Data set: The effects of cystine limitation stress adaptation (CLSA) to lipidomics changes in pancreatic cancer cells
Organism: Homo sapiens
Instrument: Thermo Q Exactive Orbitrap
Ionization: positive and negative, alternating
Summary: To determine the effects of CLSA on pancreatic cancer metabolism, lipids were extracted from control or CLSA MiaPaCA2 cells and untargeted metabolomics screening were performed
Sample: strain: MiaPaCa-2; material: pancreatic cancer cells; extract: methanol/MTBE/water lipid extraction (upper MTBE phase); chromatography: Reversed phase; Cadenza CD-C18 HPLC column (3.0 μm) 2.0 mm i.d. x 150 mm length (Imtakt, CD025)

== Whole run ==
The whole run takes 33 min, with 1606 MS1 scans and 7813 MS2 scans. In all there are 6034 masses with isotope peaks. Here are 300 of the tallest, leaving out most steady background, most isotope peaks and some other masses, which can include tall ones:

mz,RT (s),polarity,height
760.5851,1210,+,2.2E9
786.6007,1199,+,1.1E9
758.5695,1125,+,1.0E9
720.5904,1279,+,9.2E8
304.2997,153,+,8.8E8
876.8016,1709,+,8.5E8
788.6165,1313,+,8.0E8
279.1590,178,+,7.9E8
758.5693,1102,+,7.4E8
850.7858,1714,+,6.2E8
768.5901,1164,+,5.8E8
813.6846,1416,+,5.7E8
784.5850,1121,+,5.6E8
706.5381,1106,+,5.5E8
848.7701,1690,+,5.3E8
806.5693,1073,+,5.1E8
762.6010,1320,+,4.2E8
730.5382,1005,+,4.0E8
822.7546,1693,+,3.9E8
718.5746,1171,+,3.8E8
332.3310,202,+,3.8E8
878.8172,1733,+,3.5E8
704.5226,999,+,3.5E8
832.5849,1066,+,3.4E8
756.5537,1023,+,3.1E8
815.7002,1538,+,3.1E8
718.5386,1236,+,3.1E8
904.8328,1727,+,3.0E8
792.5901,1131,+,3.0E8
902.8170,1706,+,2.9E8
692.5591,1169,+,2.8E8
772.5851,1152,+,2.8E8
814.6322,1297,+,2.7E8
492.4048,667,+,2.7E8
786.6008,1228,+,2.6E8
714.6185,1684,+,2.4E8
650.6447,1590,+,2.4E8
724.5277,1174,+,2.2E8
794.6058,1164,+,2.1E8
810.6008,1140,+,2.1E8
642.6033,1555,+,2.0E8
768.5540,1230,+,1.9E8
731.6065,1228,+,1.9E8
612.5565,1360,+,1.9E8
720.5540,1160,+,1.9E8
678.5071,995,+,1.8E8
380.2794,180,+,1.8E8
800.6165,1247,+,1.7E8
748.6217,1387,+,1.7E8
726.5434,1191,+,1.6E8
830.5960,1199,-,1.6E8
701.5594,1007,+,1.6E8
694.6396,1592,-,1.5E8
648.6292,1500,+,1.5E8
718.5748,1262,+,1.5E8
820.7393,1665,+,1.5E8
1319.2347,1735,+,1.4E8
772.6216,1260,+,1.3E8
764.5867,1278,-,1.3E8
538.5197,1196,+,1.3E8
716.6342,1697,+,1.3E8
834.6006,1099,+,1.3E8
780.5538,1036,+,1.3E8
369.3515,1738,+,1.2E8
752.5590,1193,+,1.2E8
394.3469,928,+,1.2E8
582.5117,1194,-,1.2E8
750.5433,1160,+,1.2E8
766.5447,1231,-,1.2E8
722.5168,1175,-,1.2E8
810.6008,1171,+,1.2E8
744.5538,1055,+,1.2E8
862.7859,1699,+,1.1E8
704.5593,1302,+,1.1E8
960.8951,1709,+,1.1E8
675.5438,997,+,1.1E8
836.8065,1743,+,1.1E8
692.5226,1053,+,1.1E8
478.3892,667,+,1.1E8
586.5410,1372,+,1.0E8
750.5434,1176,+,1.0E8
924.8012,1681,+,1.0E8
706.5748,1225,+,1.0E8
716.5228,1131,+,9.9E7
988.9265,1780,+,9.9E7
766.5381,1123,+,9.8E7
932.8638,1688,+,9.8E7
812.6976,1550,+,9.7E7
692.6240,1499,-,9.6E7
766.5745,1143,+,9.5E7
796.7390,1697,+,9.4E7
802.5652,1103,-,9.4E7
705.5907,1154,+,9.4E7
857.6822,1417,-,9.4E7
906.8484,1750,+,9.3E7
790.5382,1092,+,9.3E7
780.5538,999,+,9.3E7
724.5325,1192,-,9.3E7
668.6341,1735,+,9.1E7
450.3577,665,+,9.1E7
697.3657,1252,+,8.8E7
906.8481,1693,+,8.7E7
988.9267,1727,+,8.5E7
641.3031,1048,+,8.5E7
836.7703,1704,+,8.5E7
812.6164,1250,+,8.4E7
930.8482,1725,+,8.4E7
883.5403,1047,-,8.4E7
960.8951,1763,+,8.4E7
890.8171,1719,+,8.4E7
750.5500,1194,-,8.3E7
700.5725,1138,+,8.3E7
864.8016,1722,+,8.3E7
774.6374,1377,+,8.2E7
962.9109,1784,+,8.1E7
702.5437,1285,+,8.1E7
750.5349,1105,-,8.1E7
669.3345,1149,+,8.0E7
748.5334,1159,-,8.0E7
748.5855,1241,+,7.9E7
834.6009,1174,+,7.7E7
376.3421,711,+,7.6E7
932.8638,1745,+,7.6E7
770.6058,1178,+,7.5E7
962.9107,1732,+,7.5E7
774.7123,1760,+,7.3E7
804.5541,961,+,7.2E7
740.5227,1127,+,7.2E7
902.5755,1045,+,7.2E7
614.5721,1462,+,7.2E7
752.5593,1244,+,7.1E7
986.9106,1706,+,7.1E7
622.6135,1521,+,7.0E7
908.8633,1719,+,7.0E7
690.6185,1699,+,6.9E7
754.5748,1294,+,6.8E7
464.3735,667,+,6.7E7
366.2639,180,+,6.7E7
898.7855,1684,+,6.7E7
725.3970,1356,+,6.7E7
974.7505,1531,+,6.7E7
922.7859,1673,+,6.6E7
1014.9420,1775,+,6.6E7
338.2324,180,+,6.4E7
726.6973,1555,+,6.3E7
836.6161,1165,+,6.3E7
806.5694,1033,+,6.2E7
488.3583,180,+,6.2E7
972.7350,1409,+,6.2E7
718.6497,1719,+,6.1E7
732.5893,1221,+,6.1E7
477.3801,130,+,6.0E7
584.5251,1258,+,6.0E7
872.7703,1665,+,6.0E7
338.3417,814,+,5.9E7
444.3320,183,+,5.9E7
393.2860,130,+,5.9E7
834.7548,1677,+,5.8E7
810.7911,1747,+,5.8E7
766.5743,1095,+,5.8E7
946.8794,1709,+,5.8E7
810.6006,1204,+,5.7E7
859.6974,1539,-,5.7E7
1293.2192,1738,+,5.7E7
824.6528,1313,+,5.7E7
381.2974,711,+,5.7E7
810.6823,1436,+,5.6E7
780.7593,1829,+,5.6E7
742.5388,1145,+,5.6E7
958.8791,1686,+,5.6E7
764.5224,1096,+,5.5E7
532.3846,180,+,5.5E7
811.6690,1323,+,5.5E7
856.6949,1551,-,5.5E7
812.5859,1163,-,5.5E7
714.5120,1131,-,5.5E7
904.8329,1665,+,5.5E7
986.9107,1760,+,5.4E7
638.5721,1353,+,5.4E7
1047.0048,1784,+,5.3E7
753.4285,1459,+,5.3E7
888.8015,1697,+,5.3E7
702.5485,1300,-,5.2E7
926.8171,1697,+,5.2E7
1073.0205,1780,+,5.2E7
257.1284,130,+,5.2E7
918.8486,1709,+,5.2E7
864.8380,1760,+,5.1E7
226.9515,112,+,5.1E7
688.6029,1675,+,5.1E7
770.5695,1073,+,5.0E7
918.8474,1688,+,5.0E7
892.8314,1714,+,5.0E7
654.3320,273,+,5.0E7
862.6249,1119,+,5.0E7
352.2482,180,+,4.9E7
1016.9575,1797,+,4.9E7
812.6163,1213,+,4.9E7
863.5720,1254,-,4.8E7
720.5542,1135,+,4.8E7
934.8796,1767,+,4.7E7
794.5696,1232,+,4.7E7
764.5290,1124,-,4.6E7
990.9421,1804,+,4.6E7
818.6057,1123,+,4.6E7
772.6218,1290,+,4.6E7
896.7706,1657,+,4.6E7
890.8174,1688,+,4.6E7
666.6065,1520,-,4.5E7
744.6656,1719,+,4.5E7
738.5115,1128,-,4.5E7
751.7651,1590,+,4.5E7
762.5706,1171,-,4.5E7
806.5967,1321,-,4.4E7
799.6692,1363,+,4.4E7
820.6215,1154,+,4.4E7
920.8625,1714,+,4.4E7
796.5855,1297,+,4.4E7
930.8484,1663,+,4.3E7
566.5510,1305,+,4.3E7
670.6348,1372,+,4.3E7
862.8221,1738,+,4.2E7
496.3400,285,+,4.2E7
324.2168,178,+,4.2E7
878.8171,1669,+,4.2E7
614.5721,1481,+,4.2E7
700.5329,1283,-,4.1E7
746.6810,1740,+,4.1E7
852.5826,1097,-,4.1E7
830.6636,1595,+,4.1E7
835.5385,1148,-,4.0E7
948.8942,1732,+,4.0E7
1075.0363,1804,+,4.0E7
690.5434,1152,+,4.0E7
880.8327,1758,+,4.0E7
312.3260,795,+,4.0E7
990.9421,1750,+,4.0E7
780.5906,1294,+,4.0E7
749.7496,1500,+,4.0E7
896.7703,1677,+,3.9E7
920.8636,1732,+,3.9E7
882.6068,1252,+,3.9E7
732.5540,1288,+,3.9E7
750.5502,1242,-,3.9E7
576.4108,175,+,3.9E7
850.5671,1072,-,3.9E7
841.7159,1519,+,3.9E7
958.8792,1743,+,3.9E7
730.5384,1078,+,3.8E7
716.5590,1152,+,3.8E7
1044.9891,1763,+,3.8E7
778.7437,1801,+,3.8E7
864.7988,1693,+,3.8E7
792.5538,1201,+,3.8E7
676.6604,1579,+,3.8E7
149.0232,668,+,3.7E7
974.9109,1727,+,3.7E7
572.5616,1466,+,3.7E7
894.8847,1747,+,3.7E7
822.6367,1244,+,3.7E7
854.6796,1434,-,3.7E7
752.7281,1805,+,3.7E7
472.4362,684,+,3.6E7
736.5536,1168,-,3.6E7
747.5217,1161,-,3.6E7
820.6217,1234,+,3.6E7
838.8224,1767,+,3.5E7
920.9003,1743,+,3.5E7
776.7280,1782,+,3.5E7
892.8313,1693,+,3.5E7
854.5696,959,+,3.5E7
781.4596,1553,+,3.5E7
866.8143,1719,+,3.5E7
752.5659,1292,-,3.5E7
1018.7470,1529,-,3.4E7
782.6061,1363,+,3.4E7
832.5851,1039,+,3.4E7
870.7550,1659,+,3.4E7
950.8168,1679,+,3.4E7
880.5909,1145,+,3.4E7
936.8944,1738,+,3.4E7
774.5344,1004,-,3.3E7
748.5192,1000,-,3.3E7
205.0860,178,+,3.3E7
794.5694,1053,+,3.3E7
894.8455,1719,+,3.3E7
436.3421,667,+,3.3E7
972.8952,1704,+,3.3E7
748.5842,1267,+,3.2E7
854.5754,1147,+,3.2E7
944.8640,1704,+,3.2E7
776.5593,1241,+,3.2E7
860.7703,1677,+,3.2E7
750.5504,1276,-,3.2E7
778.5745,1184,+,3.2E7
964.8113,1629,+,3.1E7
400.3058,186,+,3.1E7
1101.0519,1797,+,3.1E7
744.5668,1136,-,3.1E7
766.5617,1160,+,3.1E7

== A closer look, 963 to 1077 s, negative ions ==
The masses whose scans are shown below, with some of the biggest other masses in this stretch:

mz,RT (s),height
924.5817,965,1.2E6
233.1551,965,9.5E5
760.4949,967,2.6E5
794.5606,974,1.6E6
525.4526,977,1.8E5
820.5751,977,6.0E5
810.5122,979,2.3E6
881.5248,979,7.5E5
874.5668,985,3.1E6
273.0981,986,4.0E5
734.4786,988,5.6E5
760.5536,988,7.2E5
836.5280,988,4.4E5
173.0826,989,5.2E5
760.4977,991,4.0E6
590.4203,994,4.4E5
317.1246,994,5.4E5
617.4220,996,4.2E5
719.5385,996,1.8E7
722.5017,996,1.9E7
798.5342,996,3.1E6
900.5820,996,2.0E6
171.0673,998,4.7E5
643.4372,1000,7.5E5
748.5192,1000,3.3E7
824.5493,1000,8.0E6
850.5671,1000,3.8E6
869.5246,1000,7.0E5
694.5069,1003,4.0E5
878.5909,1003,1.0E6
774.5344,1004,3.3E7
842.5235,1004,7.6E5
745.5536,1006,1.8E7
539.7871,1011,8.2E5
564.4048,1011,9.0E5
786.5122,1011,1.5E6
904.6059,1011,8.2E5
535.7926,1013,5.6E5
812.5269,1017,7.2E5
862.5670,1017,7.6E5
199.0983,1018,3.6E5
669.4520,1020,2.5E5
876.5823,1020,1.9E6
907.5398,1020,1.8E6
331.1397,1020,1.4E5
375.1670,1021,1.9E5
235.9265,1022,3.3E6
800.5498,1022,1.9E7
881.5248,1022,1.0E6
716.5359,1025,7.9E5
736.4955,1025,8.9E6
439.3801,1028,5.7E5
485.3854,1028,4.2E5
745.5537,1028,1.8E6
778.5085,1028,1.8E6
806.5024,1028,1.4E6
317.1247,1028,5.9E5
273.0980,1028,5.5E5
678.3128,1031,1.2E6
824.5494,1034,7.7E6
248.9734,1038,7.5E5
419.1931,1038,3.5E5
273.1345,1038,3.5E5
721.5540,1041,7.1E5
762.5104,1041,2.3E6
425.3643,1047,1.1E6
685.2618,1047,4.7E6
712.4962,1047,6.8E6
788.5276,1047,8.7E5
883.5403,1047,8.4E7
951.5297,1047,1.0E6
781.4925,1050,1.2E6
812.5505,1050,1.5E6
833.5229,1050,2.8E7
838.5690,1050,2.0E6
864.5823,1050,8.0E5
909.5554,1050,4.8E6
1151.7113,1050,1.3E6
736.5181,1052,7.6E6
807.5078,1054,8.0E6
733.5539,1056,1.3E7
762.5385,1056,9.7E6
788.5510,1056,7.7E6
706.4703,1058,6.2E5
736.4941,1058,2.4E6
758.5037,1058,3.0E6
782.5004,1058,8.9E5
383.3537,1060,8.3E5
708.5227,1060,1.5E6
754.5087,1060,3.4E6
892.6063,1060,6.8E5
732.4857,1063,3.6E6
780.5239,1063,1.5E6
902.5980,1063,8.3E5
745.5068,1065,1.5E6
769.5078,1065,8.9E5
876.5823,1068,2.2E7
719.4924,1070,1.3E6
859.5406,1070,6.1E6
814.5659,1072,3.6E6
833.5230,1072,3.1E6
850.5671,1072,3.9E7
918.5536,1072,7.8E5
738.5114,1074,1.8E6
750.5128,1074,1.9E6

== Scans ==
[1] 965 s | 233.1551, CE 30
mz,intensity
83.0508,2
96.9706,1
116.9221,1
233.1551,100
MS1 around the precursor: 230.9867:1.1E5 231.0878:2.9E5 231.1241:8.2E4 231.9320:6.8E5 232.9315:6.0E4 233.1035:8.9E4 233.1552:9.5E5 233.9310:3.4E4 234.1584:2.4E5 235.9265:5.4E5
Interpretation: Composition C15H21O2-; not identified further. Confidence 0.93.
Fragment ions: 83.0508 = C5H7O- | 233.1551 = C15H21O2- precursor

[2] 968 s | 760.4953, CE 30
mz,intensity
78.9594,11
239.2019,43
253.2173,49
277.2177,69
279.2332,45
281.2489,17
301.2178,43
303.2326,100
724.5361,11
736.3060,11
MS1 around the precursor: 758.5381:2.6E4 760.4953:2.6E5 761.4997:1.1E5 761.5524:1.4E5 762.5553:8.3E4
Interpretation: [M-H]- of PE 38:7, C43H72NO8P. Confidence 0.91.
Fragment ions: 78.9594 = O3P- | 239.2019 = C15H27O2- | 253.2173 = C16H29O2- | 277.2177 = C18H29O2- | 279.2332 = C18H31O2- | 281.2489 = C18H33O2- | 301.2178 = C20H29O2- | 303.2326 = C20H31O2-

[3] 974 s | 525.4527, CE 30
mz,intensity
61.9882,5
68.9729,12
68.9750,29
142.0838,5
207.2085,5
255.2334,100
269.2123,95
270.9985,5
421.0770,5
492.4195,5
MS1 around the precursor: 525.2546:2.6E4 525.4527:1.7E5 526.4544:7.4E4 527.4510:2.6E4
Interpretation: Tentative composition C32H61O5-. Confidence 0.80.
Fragment ions: 255.2334 = C16H31O2- | 269.2123 = C16H29O3-

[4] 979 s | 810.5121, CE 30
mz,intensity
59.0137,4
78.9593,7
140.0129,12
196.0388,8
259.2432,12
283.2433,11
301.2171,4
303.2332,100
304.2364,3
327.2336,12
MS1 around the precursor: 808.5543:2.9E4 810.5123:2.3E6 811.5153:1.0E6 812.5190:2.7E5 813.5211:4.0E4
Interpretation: [M-H]- of PE 20:4_22:6, C47H74NO8P (rule-based lipid annotation).
Fragment ions: 78.9593 = O3P- | 140.0129 = C2H7NO4P- | 196.0388 = C5H11NO5P- | 259.2432 = C19H31- | 283.2433 = C21H31- | 303.2332 = C20H31O2- | 327.2336 = C22H31O2-

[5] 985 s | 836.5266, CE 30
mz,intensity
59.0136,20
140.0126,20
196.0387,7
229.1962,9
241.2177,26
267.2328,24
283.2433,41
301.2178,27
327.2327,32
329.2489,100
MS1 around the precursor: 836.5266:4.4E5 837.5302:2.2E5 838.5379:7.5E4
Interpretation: Level 3: PE 22:5_22:6 | C49H76NO8P | [M-H]-.
Fragment ions: 59.0136 = C2H3O2- | 140.0126 = C2H7NO4P- | 196.0387 = C5H11NO5P- | 229.1962 = C17H25- | 241.2177 = C15H29O2- | 267.2328 = C17H31O2- | 283.2433 = C21H31- | 301.2178 = C20H29O2- | 327.2327 = C22H31O2- | 329.2489 = C22H33O2-

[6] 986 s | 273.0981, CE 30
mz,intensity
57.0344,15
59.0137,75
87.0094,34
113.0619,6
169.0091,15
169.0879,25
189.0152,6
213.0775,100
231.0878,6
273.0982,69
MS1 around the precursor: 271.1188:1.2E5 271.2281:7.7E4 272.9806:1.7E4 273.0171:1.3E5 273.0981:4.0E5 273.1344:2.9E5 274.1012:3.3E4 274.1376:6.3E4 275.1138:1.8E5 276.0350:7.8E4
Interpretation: Composition C12H17O7-; not identified further. Confidence 0.99.
Fragment ions: 57.0344 = C3H5O- | 59.0137 = C2H3O2- | 87.0094 = C3H3O3- | 169.0879 = C9H13O3- | 213.0775 = C10H13O5- loss of C2H4O2 | 231.0878 = C10H15O6- loss of C2H2O | 273.0982 = C12H17O7- precursor

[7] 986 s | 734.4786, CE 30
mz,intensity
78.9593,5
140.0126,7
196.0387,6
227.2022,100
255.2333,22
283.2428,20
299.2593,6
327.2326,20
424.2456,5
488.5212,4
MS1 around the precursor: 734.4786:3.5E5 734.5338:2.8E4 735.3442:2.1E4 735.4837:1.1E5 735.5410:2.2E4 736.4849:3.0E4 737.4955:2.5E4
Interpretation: [M-H]- of PE 14:0_22:6, C41H70NO8P (rule-based lipid annotation). Double-bond positions are not determined.
Fragment ions: 78.9593 = O3P- | 140.0126 = C2H7NO4P- | 196.0387 = C5H11NO5P- | 227.2022 = C14H27O2- | 255.2333 = C16H31O2- | 283.2428 = C21H31- | 299.2593 = C18H35O3- | 327.2326 = C22H31O2-

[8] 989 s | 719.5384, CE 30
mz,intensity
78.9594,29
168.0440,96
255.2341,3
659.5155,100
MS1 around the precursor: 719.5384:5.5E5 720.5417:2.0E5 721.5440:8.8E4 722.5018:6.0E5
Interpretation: Lipid: SM 32:1;O2 (C37H75N2O6P, [M+HCOO]-). Only the total of carbons and double bonds is known.
Fragment ions: 78.9594 = O3P- | 168.0440 = C4H11NO4P- | 659.5155 = C36H72N2O6P- loss of C2H4O2

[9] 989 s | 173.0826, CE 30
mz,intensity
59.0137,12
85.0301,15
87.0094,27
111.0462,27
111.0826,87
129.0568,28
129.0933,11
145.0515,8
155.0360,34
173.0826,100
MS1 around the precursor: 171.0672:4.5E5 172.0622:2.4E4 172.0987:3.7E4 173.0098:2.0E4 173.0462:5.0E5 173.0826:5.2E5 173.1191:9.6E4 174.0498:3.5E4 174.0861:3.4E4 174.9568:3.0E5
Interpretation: C8H13O4-; most likely C8H14O4 as [M-H]-. No structure assigned. Confidence 0.90.
Fragment ions: 59.0137 = C2H3O2- | 85.0301 = C4H5O2- loss of C4H8O2 | 87.0094 = C3H3O3- loss of C5H10O | 111.0462 = C6H7O2- loss of C2H6O2 | 111.0826 = C7H11O- loss of CH2O3 | 129.0568 = C6H9O3- loss of C2H4O | 145.0515 = C6H9O4- loss of C2H4 | 173.0826 = C8H13O4- precursor

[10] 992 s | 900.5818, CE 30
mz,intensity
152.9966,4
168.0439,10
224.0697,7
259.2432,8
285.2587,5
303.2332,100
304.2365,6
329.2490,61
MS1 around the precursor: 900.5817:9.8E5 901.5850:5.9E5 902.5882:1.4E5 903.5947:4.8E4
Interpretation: C51H83NO10P-; most likely C50H82NO8P as [M+HCOO]-. No structure assigned. Confidence 0.96.
Fragment ions: 168.0439 = C4H11NO4P- | 224.0697 = C7H15NO5P- | 259.2432 = C19H31- | 285.2587 = C21H33- | 303.2332 = C20H31O2- | 329.2490 = C22H33O2-

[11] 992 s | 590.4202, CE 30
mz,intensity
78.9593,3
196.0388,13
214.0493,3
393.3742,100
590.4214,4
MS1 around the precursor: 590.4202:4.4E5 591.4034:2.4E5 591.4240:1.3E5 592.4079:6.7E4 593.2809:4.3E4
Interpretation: Composition C31H61NO7P-; not identified further. Confidence 0.99.
Fragment ions: 196.0388 = C5H11NO5P- | 393.3742 = C26H49O2- | 590.4214 = C31H61NO7P- precursor

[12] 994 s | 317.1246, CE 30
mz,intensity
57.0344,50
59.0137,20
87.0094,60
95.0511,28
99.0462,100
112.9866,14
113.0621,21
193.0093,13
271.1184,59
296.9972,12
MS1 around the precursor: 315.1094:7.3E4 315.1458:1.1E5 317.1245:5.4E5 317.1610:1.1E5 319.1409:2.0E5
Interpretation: Composition C14H21O8-; not identified further. Confidence 0.94.
Fragment ions: 57.0344 = C3H5O- | 59.0137 = C2H3O2- | 87.0094 = C3H3O3- | 95.0511 = C6H7O- | 99.0462 = C5H7O2- | 271.1184 = C13H19O6- loss of CH2O2

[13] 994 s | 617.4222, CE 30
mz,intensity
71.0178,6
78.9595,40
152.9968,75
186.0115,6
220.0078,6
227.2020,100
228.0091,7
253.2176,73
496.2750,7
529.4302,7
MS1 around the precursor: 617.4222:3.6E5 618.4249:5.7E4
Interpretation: The fragments point to phosphatidic acid: PA 14:0_16:1, C33H63O8P, [M-H]-.
Fragment ions: 78.9595 = O3P- | 152.9968 = C3H6O5P- | 227.2020 = C14H27O2- | 253.2176 = C16H29O2-

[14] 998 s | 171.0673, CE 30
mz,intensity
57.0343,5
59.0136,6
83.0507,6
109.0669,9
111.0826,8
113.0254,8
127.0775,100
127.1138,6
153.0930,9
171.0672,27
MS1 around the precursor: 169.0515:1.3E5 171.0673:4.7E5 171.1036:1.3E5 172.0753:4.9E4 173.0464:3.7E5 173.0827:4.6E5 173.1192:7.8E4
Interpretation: C8H11O4-; most likely C8H12O4 as [M-H]-. No structure assigned. Confidence 0.78.
Fragment ions: 57.0343 = C3H5O- | 59.0136 = C2H3O2- | 83.0507 = C5H7O- loss of C3H4O3 | 109.0669 = C7H9O- loss of CH2O3 | 113.0254 = C5H5O3- loss of C3H6O | 127.0775 = C7H11O2- loss of CO2 | 171.0672 = C8H11O4- precursor

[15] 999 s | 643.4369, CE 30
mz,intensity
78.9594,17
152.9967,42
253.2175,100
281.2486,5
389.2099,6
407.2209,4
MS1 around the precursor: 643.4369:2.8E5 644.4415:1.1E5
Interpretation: phosphatidic acid; PA 16:1_16:1; C35H65O8P; [M-H]-. Double-bond positions are not determined.
Fragment ions: 78.9594 = O3P- | 152.9967 = C3H6O5P- | 253.2175 = C16H29O2- | 281.2486 = C18H33O2- | 389.2099 = C19H34O6P-

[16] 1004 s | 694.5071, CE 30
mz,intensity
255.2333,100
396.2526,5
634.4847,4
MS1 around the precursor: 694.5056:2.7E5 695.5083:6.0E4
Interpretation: Candidate ion formulas, none certain: C43H68NO6- 0.18. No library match.

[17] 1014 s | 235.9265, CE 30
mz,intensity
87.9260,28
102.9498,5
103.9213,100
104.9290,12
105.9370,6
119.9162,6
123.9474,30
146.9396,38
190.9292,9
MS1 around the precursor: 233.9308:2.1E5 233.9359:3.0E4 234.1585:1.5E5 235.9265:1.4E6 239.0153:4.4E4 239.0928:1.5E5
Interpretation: Likely inorganic or metal-containing ion. Confidence 0.80.

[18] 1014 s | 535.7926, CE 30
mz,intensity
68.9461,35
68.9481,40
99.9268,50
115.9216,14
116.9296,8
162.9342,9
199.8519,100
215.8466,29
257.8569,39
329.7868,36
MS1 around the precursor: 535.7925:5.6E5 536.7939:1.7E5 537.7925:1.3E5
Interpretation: Likely inorganic or metal-containing ion. Confidence 0.65.

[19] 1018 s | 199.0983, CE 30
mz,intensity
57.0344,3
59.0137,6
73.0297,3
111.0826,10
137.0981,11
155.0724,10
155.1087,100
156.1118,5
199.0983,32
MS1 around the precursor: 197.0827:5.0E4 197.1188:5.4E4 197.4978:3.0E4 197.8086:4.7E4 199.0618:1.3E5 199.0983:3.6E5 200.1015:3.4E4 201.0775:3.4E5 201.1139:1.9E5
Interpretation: Tentative composition C10H15O4-. This spectrum alone may not be enough to confirm it. Confidence 0.68.
Chance of each structure for C10H16O4 [M-H]-: 2-hydroxy-6-oxo-3-prop-1-en-2-ylheptanoic acid, C=C(C)C(CCC(C)=O)C(O)C(=O)O 12% | none of these 88%
Fragment ions: 59.0137 = C2H3O2- | 111.0826 = C7H11O- loss of C3H4O3 | 137.0981 = C9H13O- loss of CH2O3 | 155.0724 = C8H11O3- loss of C2H4O | 155.1087 = C9H15O2- loss of CO2 | 199.0983 = C10H15O4- precursor

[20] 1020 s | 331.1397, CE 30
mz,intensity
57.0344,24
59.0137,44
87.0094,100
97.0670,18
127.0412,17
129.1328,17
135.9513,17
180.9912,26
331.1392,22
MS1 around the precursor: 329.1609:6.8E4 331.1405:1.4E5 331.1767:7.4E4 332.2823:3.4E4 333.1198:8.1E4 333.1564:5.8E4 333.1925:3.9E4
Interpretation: Tentative composition C15H23O8-. Confidence 0.76.
Fragment ions: 57.0344 = C3H5O- | 59.0137 = C2H3O2- | 87.0094 = C3H3O3- | 97.0670 = C6H9O- | 331.1392 = C15H23O8- precursor

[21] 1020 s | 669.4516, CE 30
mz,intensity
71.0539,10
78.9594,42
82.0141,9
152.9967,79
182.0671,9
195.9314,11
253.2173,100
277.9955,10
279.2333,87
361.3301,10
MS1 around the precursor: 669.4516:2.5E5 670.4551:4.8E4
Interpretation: Level 3: PA 16:1_18:2 | C37H67O8P | [M-H]-.
Fragment ions: 78.9594 = O3P- | 152.9967 = C3H6O5P- | 253.2173 = C16H29O2- | 279.2333 = C18H31O2-

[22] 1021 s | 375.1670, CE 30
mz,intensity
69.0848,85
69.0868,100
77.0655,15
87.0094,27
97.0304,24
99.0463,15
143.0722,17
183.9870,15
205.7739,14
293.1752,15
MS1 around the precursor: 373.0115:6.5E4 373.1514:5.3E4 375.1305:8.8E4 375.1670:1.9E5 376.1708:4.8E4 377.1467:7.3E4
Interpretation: Tentative composition C17H27O9-. This scan alone may not settle the call. Much of the strong signal is not assigned to this ion.

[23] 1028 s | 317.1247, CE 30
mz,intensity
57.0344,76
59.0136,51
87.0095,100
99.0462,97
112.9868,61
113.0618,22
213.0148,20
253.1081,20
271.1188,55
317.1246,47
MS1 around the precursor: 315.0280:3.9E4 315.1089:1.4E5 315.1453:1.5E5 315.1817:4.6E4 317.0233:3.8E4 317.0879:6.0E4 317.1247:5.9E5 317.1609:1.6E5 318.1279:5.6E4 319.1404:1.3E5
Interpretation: Composition C14H21O8-; not identified further. Confidence 0.94.
Fragment ions: 57.0344 = C3H5O- | 59.0136 = C2H3O2- | 87.0095 = C3H3O3- | 99.0462 = C5H7O2- | 113.0618 = C6H9O2- | 253.1081 = C13H17O5- loss of CH2O2 + H2O | 271.1188 = C13H19O6- loss of CH2O2 | 317.1246 = C14H21O8- precursor

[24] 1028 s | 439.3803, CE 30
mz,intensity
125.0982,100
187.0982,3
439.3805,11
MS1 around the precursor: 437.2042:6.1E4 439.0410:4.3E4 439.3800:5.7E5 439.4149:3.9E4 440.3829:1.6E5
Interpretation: Tentative composition C27H51O4-. Confidence 0.63.
Fragment ions: 125.0982 = C8H13O- | 439.3805 = C27H51O4- precursor

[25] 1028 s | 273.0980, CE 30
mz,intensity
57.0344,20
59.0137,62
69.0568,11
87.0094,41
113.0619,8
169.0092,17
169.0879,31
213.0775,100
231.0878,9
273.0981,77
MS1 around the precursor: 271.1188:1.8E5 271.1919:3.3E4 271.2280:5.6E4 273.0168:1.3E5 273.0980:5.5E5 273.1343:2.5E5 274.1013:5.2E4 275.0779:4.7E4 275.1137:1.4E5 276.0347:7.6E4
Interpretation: Composition C12H17O7-; not identified further. Confidence 0.99.
Fragment ions: 57.0344 = C3H5O- | 59.0137 = C2H3O2- | 87.0094 = C3H3O3- | 113.0619 = C6H9O2- | 169.0879 = C9H13O3- | 213.0775 = C10H13O5- loss of C2H4O2 | 231.0878 = C10H15O6- loss of C2H2O | 273.0981 = C12H17O7- precursor

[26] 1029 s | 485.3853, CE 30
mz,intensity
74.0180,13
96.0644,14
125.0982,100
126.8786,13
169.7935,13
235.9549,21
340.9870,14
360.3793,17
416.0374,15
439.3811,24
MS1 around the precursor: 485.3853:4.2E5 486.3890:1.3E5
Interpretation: Tentative composition C28H53O6-. Much of the strong signal is not assigned to this ion.

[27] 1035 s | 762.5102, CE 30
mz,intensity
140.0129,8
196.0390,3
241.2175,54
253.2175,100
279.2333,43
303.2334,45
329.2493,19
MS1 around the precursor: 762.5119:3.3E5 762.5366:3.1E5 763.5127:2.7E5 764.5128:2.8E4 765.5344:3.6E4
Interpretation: Level 3: PE 38:6 | C43H74NO8P | [M-H]-.
Fragment ions: 140.0129 = C2H7NO4P- | 241.2175 = C15H29O2- | 253.2175 = C16H29O2- | 279.2333 = C18H31O2- | 303.2334 = C20H31O2- | 329.2493 = C22H33O2-

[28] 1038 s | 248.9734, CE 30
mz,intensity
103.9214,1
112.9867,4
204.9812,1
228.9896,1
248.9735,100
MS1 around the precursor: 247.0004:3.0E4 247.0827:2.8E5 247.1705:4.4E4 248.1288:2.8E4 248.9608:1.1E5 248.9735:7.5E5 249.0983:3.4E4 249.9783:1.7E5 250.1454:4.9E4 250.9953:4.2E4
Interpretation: Likely inorganic or metal-containing ion. Confidence 0.65.

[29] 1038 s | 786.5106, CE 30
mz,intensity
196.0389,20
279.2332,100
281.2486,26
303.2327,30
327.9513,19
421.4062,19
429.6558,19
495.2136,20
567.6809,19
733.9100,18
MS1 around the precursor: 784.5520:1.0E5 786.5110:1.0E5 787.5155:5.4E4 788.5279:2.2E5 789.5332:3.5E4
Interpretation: PE 40:8, C45H74NO8P, [M-H]-; phosphatidylethanolamine by its class-specific fragments.
Fragment ions: 196.0389 = C5H11NO5P- | 279.2332 = C18H31O2- | 281.2486 = C18H33O2- | 303.2327 = C20H31O2- | 421.4062 = C28H53O2-

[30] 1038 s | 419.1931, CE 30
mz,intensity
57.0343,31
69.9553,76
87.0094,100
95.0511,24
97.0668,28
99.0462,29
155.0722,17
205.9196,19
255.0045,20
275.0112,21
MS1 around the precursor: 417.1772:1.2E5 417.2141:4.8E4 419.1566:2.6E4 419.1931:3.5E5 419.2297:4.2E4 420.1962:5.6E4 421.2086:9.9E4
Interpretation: Tentative composition C19H31O10-. Confidence 0.65.
Fragment ions: 57.0343 = C3H5O- | 87.0094 = C3H3O3- | 95.0511 = C6H7O- | 97.0668 = C6H9O- | 99.0462 = C5H7O2- | 155.0722 = C8H11O3-

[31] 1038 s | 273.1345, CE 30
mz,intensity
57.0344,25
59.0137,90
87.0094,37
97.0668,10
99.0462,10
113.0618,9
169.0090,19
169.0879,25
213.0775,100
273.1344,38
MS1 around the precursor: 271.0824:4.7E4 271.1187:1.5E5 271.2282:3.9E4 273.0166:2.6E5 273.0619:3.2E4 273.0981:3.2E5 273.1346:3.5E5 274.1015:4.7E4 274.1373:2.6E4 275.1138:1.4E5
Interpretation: Composition C13H21O6-; not identified further. Confidence 1.00.
Fragment ions: 57.0344 = C3H5O- | 59.0137 = C2H3O2- | 87.0094 = C3H3O3- | 97.0668 = C6H9O- | 99.0462 = C5H7O2- | 113.0618 = C6H9O2- | 169.0879 = C9H13O3- | 213.0775 = C10H13O5- loss of C3H8O | 273.1344 = C13H21O6- precursor

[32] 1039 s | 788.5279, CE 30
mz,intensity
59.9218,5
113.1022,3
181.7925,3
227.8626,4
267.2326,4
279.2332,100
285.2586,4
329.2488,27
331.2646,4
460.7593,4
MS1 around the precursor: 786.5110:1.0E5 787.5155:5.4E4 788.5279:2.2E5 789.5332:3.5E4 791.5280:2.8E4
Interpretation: C45H75NO8P-; most likely C45H76NO8P as [M-H]-. No structure assigned. Confidence 0.88. Class: Glycerophospholipids. This scan alone may not settle the call.
Fragment ions: 267.2326 = C17H31O2- | 279.2332 = C18H31O2- | 329.2488 = C22H33O2-

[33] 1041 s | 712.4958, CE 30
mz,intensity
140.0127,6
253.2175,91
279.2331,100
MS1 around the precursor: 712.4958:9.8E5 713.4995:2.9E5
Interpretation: phosphatidylethanolamine; PE 16:1_18:2; C39H72NO8P; [M-H]-.
Fragment ions: 140.0127 = C2H7NO4P- | 253.2175 = C16H29O2- | 279.2331 = C18H31O2-

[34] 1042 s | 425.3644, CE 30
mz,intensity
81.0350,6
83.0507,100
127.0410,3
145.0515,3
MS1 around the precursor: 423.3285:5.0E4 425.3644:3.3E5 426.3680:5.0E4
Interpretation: C26H49O4-; most likely C26H50O4 as [M-H]-. No structure assigned. Confidence 0.80.
Chance of each structure for C26H50O4 [M-H]-: 6-(2-octyldodecoxy)-6-oxohexanoic acid, CCCCCCCCCCC(CCCCCCCC)COC(=O)CCCCC(=O)O 7% | 6-icosan-9-yloxy-6-oxohexanoic acid, CCCCCCCCCCCC(CCCCCCCC)OC(=O)CCCCC(=O)O 4% | 6-icosoxy-6-oxohexanoic acid, CCCCCCCCCCCCCCCCCCCCOC(=O)CCCCC(=O)O 3% | none of these 86%
Fragment ions: 81.0350 = C5H5O- | 83.0507 = C5H7O-

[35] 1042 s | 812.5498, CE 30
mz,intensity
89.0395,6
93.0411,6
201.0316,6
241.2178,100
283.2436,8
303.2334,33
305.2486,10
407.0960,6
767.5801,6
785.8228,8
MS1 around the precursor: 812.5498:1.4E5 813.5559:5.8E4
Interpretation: Small ions: 89.0395 C7H5-. No formula scored well. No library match.

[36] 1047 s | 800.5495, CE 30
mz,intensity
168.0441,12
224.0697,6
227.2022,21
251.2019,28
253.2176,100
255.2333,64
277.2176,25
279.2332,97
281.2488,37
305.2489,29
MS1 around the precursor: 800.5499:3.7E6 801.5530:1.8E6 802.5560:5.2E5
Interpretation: C43H79NO10P-; most likely C42H78NO8P as [M+HCOO]-. No structure assigned. Confidence 0.96.
Fragment ions: 168.0441 = C4H11NO4P- | 224.0697 = C7H15NO5P- | 227.2022 = C14H27O2- | 251.2019 = C16H27O2- | 253.2176 = C16H29O2- | 255.2333 = C16H31O2- | 277.2176 = C18H29O2- | 279.2332 = C18H31O2- | 281.2488 = C18H33O2- | 305.2489 = C20H33O2-

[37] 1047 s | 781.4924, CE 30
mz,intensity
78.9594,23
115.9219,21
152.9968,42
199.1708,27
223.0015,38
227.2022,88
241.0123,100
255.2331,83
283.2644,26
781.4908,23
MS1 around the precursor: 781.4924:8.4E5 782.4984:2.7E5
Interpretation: C39H74O13P-; most likely C39H75O13P as [M-H]-. No structure assigned. Confidence 0.94.
Fragment ions: 78.9594 = O3P- | 152.9968 = C3H6O5P- | 199.1708 = C12H23O2- | 223.0015 = C6H8O7P- | 227.2022 = C14H27O2- | 241.0123 = C6H10O8P- | 255.2331 = C16H31O2- | 283.2644 = C18H35O2- | 781.4908 = C39H74O13P- precursor

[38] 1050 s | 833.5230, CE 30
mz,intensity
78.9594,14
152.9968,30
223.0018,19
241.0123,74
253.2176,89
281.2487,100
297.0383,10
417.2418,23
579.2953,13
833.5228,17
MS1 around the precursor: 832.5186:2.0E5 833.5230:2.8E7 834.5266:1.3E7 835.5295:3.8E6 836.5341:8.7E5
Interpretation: [M-H]- of PI 16:1_18:1, C43H79O13P (rule-based lipid annotation).
Fragment ions: 78.9594 = O3P- | 152.9968 = C3H6O5P- | 223.0018 = C6H8O7P- | 241.0123 = C6H10O8P- | 253.2176 = C16H29O2- | 281.2487 = C18H33O2- | 297.0383 = C9H14O9P- | 417.2418 = C21H38O6P- | 579.2953 = C27H48O11P- | 833.5228 = C43H78O13P- precursor

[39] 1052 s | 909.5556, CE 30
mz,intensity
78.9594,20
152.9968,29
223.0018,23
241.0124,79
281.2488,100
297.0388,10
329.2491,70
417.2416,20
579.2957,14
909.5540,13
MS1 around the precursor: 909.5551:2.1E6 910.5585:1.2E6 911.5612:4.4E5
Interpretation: C49H82O13P-; most likely C49H83O13P as [M-H]-. No structure assigned. Confidence 0.99.
Fragment ions: 78.9594 = O3P- | 152.9968 = C3H6O5P- | 223.0018 = C6H8O7P- | 241.0124 = C6H10O8P- | 281.2488 = C18H33O2- | 297.0388 = C9H14O9P- | 329.2491 = C22H33O2- | 417.2416 = C21H38O6P- | 579.2957 = C27H48O11P- | 909.5540 = C49H82O13P- precursor

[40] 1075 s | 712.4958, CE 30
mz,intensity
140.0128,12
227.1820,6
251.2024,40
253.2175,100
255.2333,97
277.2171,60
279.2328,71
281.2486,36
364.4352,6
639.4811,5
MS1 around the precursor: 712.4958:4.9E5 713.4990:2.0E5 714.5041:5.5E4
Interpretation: Lipid: PE 34:3 (C39H72NO8P, [M-H]-).
Fragment ions: 140.0128 = C2H7NO4P- | 251.2024 = C16H27O2- | 253.2175 = C16H29O2- | 255.2333 = C16H31O2- | 277.2171 = C18H29O2- | 279.2328 = C18H31O2- | 281.2486 = C18H33O2-

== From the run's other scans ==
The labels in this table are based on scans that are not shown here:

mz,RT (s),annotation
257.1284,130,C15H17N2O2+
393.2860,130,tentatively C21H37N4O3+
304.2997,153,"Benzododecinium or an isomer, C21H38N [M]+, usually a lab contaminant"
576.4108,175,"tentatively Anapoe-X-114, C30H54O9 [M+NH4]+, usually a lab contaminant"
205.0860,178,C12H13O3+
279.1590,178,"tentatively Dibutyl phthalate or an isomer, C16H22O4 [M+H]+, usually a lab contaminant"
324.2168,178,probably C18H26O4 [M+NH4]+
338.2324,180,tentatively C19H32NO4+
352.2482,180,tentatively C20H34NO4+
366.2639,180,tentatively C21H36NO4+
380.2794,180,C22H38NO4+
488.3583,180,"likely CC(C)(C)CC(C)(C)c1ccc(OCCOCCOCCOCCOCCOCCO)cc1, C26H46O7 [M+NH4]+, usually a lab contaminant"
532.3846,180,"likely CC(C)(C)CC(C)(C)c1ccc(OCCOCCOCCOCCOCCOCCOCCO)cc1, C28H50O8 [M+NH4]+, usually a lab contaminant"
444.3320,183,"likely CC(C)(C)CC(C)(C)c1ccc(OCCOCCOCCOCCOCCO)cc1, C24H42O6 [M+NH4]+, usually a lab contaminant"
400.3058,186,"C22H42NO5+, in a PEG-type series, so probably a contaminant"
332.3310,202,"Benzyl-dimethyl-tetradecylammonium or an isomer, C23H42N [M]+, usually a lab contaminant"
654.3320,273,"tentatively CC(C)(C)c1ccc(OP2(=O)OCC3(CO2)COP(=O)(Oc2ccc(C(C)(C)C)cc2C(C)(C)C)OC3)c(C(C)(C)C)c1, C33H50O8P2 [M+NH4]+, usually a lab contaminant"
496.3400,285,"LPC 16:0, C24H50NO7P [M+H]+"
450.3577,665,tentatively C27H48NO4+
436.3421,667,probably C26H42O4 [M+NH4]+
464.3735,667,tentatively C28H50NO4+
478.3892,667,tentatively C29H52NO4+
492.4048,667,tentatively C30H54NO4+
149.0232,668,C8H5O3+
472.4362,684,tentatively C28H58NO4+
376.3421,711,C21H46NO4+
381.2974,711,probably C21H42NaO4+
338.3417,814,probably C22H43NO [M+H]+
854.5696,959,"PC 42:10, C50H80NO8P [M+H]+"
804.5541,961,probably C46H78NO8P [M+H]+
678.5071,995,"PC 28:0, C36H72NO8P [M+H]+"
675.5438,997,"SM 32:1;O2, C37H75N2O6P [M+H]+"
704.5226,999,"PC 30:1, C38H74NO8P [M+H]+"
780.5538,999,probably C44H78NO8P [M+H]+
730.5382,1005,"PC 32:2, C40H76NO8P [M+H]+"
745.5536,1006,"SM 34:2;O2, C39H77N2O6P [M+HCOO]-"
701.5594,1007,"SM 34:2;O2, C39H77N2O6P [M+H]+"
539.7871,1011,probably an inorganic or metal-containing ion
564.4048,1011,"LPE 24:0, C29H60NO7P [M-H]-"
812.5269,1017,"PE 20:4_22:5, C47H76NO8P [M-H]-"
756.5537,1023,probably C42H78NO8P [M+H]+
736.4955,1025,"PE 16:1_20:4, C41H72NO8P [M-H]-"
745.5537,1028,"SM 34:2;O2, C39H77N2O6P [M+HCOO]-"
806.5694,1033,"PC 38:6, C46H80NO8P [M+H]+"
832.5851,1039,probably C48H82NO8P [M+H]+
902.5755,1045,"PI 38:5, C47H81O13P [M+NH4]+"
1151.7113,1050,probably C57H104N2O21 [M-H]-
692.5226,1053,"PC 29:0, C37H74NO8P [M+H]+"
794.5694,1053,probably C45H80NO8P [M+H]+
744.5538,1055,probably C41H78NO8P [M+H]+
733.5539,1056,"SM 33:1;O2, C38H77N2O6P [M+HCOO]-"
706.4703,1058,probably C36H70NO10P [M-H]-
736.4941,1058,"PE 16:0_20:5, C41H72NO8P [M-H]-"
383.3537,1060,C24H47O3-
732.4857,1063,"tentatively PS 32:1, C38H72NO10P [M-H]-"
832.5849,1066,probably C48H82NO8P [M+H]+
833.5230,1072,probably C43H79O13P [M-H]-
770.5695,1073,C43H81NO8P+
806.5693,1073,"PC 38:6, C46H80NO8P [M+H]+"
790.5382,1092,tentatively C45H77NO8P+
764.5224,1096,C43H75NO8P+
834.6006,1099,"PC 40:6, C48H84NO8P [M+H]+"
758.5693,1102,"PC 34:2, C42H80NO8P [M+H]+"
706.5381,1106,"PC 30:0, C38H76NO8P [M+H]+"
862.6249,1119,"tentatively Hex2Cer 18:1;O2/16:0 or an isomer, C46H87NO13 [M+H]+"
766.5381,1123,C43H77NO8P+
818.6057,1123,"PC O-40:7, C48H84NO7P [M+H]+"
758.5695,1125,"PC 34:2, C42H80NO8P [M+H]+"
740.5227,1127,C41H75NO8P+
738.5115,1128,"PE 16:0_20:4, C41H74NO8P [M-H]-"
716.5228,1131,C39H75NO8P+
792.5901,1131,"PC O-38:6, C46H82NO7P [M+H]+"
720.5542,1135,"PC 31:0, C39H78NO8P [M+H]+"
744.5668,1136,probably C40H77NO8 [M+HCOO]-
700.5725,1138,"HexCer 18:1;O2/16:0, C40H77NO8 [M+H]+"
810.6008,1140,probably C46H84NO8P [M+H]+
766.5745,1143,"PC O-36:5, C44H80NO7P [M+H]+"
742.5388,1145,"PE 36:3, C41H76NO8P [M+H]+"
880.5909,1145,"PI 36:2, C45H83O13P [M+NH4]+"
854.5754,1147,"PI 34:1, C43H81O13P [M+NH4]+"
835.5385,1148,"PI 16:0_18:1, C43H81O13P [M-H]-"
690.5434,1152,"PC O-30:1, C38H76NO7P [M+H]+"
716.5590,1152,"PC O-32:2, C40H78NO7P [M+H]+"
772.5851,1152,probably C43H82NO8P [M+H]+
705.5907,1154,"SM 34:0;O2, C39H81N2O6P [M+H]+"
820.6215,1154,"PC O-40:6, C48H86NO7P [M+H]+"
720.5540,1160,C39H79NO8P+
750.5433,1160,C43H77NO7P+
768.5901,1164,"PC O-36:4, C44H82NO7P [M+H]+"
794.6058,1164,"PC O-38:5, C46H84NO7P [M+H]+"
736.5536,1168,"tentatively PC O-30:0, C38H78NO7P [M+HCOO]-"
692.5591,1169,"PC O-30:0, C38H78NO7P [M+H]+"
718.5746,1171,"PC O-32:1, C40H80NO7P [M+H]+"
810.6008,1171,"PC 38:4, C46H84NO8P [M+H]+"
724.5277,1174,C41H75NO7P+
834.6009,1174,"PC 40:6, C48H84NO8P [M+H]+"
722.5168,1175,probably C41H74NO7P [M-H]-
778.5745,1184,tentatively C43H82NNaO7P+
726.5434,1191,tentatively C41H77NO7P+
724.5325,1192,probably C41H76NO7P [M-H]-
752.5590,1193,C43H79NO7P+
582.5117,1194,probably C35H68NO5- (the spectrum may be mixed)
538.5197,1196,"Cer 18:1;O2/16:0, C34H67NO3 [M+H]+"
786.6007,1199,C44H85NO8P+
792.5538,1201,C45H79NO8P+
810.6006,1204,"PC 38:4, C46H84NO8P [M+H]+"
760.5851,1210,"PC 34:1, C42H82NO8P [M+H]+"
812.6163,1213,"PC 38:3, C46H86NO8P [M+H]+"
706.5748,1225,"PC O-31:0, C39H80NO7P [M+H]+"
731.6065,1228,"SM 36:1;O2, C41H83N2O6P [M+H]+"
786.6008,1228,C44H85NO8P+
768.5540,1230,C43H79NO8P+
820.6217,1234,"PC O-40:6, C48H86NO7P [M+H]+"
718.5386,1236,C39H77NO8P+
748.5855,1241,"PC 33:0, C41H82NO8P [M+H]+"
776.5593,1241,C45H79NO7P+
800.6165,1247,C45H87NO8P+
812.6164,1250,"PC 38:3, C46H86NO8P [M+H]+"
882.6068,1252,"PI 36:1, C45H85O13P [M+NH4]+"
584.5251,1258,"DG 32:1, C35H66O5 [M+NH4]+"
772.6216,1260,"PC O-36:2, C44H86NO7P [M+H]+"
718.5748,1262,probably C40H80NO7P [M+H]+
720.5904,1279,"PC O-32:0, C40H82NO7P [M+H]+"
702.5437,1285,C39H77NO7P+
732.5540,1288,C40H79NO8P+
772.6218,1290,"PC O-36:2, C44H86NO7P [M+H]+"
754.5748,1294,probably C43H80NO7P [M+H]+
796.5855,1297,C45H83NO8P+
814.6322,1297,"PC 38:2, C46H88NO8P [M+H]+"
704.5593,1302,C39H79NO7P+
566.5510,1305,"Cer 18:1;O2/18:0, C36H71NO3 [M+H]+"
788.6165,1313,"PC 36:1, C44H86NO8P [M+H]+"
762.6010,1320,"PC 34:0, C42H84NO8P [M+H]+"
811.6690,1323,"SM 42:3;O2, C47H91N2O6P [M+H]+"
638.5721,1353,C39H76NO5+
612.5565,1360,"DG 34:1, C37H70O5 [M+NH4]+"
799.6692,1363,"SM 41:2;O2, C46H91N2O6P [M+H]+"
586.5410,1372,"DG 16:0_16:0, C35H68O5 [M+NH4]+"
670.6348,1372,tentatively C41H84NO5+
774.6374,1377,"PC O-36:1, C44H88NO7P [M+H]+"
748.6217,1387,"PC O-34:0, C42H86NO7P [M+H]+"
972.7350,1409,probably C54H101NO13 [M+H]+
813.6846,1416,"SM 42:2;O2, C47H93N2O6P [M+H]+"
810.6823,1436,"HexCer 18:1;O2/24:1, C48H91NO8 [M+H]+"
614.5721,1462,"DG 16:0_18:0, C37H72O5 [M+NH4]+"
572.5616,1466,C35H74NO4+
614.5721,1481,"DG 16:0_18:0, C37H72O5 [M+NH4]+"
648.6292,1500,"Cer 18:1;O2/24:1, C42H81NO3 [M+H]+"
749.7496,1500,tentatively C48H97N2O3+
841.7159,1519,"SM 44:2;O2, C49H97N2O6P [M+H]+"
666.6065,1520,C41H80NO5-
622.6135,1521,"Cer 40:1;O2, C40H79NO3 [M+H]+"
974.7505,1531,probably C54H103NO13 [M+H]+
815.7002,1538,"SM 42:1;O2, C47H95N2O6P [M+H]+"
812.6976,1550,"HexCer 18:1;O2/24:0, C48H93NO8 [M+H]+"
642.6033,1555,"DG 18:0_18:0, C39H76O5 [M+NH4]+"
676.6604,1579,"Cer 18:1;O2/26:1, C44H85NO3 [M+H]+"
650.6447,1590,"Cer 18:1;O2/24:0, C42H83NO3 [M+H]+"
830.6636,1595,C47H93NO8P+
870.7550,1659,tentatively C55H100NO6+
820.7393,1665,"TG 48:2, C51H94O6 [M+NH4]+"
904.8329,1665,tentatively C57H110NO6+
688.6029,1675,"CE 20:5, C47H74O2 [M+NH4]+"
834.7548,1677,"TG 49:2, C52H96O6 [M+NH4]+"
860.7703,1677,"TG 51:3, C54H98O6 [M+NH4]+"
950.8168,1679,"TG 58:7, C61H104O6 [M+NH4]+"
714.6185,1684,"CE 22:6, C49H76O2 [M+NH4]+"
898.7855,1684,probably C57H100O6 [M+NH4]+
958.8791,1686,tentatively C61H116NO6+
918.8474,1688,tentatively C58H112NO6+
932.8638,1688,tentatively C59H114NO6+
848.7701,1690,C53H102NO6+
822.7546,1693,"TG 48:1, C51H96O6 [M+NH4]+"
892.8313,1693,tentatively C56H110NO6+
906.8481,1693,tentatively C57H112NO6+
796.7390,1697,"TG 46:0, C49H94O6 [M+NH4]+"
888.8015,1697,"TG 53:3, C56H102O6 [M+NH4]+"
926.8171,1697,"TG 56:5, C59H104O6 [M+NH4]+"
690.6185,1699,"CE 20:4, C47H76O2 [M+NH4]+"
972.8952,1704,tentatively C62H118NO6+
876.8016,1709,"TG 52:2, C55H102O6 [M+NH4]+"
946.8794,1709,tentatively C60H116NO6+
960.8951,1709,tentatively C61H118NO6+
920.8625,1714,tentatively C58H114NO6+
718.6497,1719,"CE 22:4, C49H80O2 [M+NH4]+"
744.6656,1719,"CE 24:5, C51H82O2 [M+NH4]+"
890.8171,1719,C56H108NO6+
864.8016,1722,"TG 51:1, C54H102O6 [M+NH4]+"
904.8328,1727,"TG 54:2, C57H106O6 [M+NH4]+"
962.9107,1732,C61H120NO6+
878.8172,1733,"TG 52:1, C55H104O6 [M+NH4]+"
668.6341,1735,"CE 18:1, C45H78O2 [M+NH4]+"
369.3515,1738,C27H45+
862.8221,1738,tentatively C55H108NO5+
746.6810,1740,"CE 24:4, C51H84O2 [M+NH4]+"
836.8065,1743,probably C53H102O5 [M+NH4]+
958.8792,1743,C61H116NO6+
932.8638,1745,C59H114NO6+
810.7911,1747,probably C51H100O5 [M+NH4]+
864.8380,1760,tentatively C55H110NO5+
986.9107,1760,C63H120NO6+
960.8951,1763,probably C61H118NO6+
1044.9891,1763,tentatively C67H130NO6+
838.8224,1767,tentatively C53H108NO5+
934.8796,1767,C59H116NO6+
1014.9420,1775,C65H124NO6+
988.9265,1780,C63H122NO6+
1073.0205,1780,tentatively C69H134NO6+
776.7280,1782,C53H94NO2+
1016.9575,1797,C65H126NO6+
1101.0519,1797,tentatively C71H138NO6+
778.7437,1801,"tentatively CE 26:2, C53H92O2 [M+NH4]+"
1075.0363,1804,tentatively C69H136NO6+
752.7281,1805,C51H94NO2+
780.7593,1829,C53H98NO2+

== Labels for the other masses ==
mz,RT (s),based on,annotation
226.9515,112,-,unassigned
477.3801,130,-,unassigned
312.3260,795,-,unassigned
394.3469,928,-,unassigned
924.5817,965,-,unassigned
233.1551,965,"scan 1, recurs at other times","C15H21O2- (perhaps background, or a peak's tail)"
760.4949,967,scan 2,"PE 38:7, C43H72NO8P [M-H]-"
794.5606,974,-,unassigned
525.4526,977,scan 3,tentatively C32H61O5-
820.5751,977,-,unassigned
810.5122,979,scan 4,"PE 20:4_22:6, C47H74NO8P [M-H]-"
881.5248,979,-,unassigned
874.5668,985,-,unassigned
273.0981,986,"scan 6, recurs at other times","C12H17O7- (perhaps background, or a peak's tail)"
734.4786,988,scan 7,"PE 14:0_22:6, C41H70NO8P [M-H]-"
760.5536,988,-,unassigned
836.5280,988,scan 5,"PE 22:5_22:6, C49H76NO8P [M-H]-"
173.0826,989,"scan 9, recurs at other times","probably C8H14O4 [M-H]- (perhaps background, or a peak's tail)"
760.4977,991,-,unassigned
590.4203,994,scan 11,C31H61NO7P-
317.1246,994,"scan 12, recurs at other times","C14H21O8- (perhaps background, or a peak's tail)"
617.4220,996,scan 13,"PA 14:0_16:1, C33H63O8P [M-H]-"
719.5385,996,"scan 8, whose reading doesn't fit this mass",unassigned
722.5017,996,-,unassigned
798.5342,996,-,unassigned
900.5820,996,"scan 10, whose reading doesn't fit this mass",unassigned
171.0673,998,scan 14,probably C8H12O4 [M-H]-
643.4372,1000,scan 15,"PA 16:1_16:1, C35H65O8P [M-H]-"
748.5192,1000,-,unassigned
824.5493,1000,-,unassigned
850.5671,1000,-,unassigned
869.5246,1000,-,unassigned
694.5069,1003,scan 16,unassigned
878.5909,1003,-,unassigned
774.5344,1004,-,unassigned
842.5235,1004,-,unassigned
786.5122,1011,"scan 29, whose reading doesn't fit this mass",unassigned
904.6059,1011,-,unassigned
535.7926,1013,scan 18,probably an inorganic or metal-containing ion
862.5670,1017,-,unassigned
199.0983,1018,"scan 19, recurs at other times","tentatively C10H15O4- (perhaps background, or a peak's tail)"
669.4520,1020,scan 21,"PA 16:1_18:2, C37H67O8P [M-H]-"
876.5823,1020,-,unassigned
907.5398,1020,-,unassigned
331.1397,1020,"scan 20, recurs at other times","tentatively C15H23O8- (perhaps background, or a peak's tail)"
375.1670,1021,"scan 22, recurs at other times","tentatively C17H27O9- (the spectrum may be mixed) (perhaps background, or a peak's tail)"
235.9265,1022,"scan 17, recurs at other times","probably an inorganic or metal-containing ion (perhaps background, or a peak's tail)"
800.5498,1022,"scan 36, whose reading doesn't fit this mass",unassigned
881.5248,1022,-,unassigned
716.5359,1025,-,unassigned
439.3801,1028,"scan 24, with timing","C27H51O4-, probably an in-source fragment of the molecule that gives 485.3854 (tentatively C28H53O6-)"
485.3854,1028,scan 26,tentatively C28H53O6- (the spectrum may be mixed)
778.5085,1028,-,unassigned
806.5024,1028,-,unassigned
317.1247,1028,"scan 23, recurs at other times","C14H21O8- (perhaps background, or a peak's tail)"
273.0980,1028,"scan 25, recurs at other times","C12H17O7- (perhaps background, or a peak's tail)"
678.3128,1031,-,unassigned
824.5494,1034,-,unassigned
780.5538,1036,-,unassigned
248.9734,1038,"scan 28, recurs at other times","probably an inorganic or metal-containing ion (perhaps background, or a peak's tail)"
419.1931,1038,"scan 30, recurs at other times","tentatively C19H31O10- (perhaps background, or a peak's tail)"
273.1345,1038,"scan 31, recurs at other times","C13H21O6- (perhaps background, or a peak's tail)"
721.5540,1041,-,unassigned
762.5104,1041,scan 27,"PE 38:6, C43H74NO8P [M-H]-"
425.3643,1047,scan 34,probably C26H50O4 [M-H]-
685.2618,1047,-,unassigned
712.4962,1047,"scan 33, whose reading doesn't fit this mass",unassigned
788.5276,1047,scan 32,probably C45H76NO8P [M-H]-
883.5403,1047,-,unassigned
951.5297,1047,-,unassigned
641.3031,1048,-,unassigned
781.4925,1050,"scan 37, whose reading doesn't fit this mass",unassigned
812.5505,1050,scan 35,unassigned
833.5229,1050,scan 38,"PI 16:1_18:1, C43H79O13P [M-H]-"
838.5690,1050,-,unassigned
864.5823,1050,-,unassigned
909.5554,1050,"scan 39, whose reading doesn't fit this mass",unassigned
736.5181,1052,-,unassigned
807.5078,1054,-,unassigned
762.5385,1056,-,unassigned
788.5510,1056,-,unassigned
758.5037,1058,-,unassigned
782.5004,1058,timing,probably [M+HCOO]- of the molecule that gives 736.4941 (PE 16:0_20:5)
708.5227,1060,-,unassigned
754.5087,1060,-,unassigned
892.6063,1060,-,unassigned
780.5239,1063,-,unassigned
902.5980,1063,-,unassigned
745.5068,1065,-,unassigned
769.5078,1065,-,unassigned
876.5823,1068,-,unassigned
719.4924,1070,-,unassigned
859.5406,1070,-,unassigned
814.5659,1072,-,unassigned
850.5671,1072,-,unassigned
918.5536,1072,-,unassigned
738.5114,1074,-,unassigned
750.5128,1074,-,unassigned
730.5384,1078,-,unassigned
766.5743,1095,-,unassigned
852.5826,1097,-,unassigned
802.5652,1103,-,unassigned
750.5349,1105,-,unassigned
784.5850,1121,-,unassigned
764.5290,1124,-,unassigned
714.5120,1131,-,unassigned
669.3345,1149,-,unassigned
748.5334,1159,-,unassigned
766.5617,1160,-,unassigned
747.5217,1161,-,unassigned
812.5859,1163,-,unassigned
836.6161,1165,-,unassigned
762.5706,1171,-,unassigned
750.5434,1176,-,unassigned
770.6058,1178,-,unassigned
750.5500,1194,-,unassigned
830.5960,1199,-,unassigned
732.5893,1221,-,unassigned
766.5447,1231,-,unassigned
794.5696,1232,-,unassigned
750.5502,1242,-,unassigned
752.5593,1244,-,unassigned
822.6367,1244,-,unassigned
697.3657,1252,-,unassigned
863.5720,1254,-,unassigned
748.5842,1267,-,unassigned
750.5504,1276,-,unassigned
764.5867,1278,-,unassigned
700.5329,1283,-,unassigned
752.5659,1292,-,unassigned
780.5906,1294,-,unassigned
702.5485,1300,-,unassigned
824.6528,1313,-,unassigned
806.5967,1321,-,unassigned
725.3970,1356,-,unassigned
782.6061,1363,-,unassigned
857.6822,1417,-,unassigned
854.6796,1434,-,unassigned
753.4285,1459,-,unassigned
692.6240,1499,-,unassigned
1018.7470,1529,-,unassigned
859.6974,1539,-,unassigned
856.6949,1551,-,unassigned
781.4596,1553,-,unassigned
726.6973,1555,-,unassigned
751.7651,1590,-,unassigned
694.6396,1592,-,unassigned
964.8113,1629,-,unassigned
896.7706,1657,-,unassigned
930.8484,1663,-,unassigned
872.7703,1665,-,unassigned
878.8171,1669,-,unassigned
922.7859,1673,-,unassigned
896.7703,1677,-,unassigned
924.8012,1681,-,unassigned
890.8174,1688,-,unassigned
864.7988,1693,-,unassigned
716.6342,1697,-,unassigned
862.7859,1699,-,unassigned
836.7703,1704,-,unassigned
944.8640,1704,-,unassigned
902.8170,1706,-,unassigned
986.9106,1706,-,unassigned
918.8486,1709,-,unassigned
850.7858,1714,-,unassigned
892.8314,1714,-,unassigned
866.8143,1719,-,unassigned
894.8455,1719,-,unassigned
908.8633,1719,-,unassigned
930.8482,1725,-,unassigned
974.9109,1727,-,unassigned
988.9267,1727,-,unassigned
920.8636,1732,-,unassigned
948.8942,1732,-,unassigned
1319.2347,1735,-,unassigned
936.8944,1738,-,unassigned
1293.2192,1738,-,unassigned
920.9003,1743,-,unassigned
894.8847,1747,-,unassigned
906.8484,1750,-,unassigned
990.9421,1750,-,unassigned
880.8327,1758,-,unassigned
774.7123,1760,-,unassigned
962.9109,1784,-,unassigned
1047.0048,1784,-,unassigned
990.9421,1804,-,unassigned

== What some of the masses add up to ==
- At 1058 s, 2 masses probably come from one molecule, PE 16:0_20:5 (C41H72NO8P): 736.4941 [M-H]- and 782.5004 [M+HCOO]-.